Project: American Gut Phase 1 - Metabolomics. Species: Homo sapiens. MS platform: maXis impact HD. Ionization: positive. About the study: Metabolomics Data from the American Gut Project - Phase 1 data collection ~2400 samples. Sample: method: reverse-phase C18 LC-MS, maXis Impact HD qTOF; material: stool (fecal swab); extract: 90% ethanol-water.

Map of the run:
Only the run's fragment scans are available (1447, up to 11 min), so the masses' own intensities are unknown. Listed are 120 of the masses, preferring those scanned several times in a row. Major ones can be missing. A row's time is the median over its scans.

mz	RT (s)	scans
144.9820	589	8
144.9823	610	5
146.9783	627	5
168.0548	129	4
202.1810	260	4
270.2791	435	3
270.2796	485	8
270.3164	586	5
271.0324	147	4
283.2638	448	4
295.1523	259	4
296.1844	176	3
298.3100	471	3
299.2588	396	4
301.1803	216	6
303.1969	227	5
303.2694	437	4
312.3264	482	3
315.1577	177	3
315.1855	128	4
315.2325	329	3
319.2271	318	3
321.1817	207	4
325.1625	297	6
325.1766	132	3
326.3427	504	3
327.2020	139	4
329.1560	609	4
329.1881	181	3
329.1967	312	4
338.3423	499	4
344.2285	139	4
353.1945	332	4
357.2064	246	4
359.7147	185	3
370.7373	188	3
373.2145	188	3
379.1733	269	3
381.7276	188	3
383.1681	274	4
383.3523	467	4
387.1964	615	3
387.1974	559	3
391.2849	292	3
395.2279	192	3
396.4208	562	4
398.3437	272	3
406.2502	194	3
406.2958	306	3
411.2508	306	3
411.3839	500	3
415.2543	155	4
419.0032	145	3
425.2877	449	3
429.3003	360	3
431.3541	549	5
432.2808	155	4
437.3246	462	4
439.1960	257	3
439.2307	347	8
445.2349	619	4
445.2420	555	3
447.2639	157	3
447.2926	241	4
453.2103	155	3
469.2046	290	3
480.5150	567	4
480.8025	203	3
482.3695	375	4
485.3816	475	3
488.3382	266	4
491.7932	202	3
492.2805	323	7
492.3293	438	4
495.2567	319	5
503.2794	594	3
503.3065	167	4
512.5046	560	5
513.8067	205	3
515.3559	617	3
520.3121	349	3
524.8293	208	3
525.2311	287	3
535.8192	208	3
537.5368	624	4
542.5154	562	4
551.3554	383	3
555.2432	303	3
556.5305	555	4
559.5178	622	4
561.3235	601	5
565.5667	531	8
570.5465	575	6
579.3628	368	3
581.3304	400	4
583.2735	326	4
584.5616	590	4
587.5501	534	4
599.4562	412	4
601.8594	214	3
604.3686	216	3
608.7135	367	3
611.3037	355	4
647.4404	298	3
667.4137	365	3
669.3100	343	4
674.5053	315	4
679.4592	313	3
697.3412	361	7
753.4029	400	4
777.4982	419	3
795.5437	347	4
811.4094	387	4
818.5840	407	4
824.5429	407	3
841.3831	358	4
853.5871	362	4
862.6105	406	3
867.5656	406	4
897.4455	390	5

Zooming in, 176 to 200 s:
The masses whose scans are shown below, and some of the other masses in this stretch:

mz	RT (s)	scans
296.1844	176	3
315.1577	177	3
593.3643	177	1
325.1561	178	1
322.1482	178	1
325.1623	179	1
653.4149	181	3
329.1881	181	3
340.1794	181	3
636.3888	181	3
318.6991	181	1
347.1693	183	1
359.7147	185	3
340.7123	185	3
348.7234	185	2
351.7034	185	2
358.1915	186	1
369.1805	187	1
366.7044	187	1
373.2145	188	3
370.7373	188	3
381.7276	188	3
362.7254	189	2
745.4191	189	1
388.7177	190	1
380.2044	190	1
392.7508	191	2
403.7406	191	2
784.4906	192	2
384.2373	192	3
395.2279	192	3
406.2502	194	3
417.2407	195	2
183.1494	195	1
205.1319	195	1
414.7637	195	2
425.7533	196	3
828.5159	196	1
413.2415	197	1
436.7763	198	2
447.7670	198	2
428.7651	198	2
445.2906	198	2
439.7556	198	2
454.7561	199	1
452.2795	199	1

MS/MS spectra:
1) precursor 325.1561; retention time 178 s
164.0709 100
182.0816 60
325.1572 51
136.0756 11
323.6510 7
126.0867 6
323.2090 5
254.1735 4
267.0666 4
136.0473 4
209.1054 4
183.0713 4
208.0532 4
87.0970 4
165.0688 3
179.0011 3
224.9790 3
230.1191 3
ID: By mass alone: 136.0756 C8H10NO+. Tentative formulas, best first: C16H22FN2O4+, score 0.70. If right, neutral C16H21FN2O4, [M+H]+.

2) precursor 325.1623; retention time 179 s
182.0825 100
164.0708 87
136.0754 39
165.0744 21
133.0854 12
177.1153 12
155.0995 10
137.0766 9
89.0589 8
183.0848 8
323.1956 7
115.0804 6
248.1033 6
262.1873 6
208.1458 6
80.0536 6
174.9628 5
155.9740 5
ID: Ion formula probably C15H26NaO6+. Another ion of the same compound would help confirm this. Much of the strong signal is not assigned to this ion.

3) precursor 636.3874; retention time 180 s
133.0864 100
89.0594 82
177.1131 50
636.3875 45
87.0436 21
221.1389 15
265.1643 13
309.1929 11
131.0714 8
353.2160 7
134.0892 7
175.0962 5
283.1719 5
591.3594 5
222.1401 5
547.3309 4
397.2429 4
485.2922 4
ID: By mass alone: 133.0864 C6H13O3+, 89.0594 C4H9O2+, 87.0436 C4H7O2+.

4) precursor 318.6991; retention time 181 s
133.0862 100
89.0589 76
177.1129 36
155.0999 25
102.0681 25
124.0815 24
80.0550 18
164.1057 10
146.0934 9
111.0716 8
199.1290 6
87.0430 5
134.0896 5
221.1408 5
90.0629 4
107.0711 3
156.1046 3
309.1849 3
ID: By mass alone: 89.0589 C4H9O2+, 87.0430 C4H7O2+.

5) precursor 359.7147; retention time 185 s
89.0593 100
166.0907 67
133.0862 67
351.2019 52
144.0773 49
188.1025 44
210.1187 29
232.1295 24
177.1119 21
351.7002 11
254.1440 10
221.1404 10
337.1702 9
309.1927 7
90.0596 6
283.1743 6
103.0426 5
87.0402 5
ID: By mass alone: 133.0862 C6H13O3+, 89.0593 C4H9O2+.

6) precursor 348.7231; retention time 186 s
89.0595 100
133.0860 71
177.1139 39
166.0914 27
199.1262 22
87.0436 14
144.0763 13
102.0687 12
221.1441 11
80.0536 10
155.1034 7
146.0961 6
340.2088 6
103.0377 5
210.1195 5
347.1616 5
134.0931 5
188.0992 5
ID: By mass alone: 146.0961 C10H12N+, 133.0860 C6H13O3+, 89.0595 C4H9O2+, 87.0436 C4H7O2+.

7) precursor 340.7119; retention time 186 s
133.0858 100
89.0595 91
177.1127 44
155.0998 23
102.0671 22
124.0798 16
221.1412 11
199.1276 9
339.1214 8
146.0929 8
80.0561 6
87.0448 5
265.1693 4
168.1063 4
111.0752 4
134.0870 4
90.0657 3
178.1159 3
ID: By mass alone: 89.0595 C4H9O2+, 87.0448 C4H7O2+.

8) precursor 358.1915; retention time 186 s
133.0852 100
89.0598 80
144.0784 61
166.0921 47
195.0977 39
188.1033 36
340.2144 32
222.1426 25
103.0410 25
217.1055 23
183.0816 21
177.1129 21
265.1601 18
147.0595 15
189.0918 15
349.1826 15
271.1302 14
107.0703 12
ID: By mass alone: 107.0703 C4H11O3+, 89.0598 C4H9O2+.

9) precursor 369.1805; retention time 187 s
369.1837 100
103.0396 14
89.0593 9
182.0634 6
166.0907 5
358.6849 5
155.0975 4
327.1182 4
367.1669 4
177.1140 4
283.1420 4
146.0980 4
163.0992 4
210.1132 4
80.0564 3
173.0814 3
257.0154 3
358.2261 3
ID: By mass alone: 103.0396 C4H7O3+, 89.0593 C4H9O2+.

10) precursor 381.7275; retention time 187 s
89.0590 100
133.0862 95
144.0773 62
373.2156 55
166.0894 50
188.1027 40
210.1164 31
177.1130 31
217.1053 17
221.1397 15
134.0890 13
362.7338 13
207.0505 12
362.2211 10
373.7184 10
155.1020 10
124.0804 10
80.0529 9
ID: By mass alone: 133.0862 C6H13O3+, 89.0590 C4H9O2+.

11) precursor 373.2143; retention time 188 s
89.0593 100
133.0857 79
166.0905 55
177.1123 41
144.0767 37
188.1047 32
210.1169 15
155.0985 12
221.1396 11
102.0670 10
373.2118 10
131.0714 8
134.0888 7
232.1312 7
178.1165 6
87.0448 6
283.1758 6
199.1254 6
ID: Reads as magnesium adduct ion (MgC11H33N4O8+).

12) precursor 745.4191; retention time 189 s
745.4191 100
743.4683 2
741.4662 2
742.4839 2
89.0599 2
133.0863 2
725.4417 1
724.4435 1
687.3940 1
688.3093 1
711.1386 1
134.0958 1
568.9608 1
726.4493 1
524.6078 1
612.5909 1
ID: Ion formula probably C32H66NaO17+. This scan alone may not settle the call.

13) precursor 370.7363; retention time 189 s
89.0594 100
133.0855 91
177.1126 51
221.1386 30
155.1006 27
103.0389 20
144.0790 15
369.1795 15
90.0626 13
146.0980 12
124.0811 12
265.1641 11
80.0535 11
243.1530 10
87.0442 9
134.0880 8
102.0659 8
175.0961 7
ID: By mass alone: 103.0389 C4H7O3+, 89.0594 C4H9O2+, 87.0442 C4H7O2+.

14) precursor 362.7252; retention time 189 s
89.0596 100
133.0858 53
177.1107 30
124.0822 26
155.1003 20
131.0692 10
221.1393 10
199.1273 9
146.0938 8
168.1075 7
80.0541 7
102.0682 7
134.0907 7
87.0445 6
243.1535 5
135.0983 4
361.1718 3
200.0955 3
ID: By mass alone: 89.0596 C4H9O2+, 87.0445 C4H7O2+.

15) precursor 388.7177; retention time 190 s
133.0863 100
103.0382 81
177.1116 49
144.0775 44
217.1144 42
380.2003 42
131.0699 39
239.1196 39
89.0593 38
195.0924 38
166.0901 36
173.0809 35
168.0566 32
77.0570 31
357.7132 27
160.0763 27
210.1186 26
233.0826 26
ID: By mass alone: 133.0863 C6H13O3+, 103.0382 C4H7O3+, 89.0593 C4H9O2+.

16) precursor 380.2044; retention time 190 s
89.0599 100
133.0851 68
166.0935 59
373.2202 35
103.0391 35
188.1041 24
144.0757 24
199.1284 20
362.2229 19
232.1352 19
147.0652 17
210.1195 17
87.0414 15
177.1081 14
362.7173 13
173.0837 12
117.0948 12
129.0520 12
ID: By mass alone: 144.0757 C5H10N3O2+, 103.0391 C4H7O3+, 89.0599 C4H9O2+.

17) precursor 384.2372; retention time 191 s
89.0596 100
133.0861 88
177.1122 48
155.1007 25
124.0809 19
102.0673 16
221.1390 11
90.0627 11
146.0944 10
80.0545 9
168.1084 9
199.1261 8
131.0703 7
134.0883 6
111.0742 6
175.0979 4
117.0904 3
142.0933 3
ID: By mass alone: 133.0861 C6H13O3+, 131.0703 C6H11O3+, 89.0596 C4H9O2+. Tentative formulas, best first: C20H34NO6+, score 0.46.

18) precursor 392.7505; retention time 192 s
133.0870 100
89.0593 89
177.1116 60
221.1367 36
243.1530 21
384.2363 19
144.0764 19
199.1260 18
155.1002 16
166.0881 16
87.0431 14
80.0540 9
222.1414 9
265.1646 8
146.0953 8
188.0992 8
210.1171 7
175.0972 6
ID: By mass alone: 146.0953 C10H12N+, 89.0593 C4H9O2+, 87.0431 C4H7O2+.

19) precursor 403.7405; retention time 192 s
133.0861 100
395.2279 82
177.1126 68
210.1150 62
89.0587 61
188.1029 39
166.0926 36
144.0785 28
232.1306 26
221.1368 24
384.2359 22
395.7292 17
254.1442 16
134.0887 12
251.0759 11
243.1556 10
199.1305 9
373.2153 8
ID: By mass alone: 133.0861 C6H13O3+, 89.0587 C4H9O2+.

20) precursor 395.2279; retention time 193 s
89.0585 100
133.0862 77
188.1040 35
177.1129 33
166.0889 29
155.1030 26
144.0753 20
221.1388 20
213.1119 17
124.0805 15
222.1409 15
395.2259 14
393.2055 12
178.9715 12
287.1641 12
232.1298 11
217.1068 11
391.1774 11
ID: By mass alone: 133.0862 C6H13O3+, 89.0585 C4H9O2+.

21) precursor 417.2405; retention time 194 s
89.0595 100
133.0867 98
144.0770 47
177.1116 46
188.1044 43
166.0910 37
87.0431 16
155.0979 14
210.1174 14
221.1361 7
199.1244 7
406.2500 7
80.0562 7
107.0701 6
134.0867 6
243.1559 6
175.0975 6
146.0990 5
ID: By mass alone: 133.0867 C6H13O3+, 107.0701 C4H11O3+, 89.0595 C4H9O2+, 87.0431 C4H7O2+. Tentative formulas, best first: C21H38O6P+, score 0.48.

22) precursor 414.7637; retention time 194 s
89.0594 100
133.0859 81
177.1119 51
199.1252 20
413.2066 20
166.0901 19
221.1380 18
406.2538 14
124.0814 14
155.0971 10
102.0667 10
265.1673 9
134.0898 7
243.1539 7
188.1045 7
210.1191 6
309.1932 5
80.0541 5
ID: By mass alone: 133.0859 C6H13O3+, 89.0594 C4H9O2+.

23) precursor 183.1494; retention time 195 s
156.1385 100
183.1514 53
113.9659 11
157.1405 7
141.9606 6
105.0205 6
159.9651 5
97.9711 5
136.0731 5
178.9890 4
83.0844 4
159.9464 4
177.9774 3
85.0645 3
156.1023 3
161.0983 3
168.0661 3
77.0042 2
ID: Mass differences fit HCN to 156.1385. By mass alone: 156.1385 C9H18NO+. Tentative formulas, best first: C10H19N2O+, score 0.23.

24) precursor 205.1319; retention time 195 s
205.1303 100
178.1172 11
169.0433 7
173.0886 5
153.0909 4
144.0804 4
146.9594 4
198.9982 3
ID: Ion formula C10H18N2NaO+; adduct and structure open. This scan alone may not settle the call.

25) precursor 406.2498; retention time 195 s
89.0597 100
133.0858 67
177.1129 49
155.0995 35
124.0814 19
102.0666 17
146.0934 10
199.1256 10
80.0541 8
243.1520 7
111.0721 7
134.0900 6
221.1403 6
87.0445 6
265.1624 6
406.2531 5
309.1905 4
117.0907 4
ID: By mass alone: 89.0597 C4H9O2+, 87.0445 C4H7O2+.

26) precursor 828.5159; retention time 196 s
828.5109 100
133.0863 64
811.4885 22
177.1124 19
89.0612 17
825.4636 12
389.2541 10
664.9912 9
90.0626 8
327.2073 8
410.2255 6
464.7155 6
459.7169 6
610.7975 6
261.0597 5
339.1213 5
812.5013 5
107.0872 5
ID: Likely OCCOCCOCCOCCOCCOCCOCCOCCOCCOCCOCCOCCOCCOCCOCCOCCOCCOCCO (C36H74O19, [M+NH4]+).
Chance of each structure for C36H74O19 [M+NH4]+: OCCOCCOCCOCCOCCOCCOCCOCCOCCOCCOCCOCCOCCOCCOCCOCCOCCOCCO, p=72%; other, p=28%
Fragment ions: 828.5109 = precursor; 811.4885 = C36H75O19+; 410.2255 = C29H30O2+•; 389.2541 = C20H37O7+; 339.1213 = C20H19O5+; 261.0597 = C10H13O8+; 177.1124 = C8H17O4+ from *CCOCCOCCOCCO; 133.0863 = C6H13O3+ from *CCOCCOCCO

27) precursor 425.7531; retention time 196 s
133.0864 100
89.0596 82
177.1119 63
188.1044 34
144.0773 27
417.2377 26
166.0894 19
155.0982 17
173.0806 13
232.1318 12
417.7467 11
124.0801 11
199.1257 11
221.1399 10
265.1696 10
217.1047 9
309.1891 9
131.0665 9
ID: By mass alone: 133.0864 C6H13O3+, 89.0596 C4H9O2+.

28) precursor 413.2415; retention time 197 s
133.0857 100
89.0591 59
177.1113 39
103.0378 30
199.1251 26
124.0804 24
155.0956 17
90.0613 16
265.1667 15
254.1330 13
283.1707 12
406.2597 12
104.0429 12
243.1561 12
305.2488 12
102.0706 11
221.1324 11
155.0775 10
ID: By mass alone: 103.0378 C4H7O3+, 89.0591 C4H9O2+.

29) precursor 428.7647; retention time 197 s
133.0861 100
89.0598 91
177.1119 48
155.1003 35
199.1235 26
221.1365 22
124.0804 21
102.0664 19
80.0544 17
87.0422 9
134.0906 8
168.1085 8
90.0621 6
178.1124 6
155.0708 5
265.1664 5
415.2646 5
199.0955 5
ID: By mass alone: 155.0708 C8H11O3+, 133.0861 C6H13O3+, 89.0598 C4H9O2+.

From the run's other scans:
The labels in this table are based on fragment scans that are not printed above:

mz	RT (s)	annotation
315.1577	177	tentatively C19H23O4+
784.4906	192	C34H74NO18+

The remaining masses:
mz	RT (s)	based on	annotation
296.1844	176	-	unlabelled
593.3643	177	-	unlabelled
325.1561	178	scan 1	unlabelled
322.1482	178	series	probably a PEG-type polymer or detergent, one of a series with steps of C2H4O
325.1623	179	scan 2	tentatively C15H26NaO6+ (the spectrum may be mixed)
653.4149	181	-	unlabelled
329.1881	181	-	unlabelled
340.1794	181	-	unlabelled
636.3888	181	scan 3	unlabelled
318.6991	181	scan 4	unlabelled
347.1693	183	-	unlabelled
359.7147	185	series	probably a PEG-type polymer or detergent, one of a series with steps of C2H4O
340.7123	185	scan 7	unlabelled
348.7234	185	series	probably a PEG-type polymer or detergent, one of a series with steps of C2H4O
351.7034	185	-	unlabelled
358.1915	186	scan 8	unlabelled
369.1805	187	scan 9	unlabelled
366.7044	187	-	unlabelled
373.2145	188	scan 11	probably a magnesium adduct ion
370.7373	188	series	probably a PEG-type polymer or detergent, one of a series with steps of C2H4O
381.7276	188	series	probably a PEG-type polymer or detergent, one of a series with steps of C2H4O
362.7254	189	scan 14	unlabelled
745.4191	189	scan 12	tentatively C32H66NaO17+
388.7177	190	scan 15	unlabelled
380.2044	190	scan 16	unlabelled
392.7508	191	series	probably a PEG-type polymer or detergent, one of a series with steps of C2H4O
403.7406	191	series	probably a PEG-type polymer or detergent, one of a series with steps of C2H4O
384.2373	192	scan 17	unlabelled
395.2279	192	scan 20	unlabelled
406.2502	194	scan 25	unlabelled
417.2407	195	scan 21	unlabelled
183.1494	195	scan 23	unlabelled
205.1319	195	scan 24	probably C10H18N2NaO+
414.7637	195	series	probably a PEG-type polymer or detergent, one of a series with steps of C2H4O
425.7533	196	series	probably a PEG-type polymer or detergent, one of a series with steps of C2H4O
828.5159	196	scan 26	likely OCCOCCOCCOCCOCCOCCOCCOCCOCCOCCOCCOCCOCCOCCOCCOCCOCCOCCO, C36H74O19 [M+NH4]+, usually a lab contaminant
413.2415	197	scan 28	unlabelled
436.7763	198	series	probably a PEG-type polymer or detergent, one of a series with steps of C2H4O
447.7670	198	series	probably a PEG-type polymer or detergent, one of a series with steps of C2H4O
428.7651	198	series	probably a PEG-type polymer or detergent, one of a series with steps of C2H4O
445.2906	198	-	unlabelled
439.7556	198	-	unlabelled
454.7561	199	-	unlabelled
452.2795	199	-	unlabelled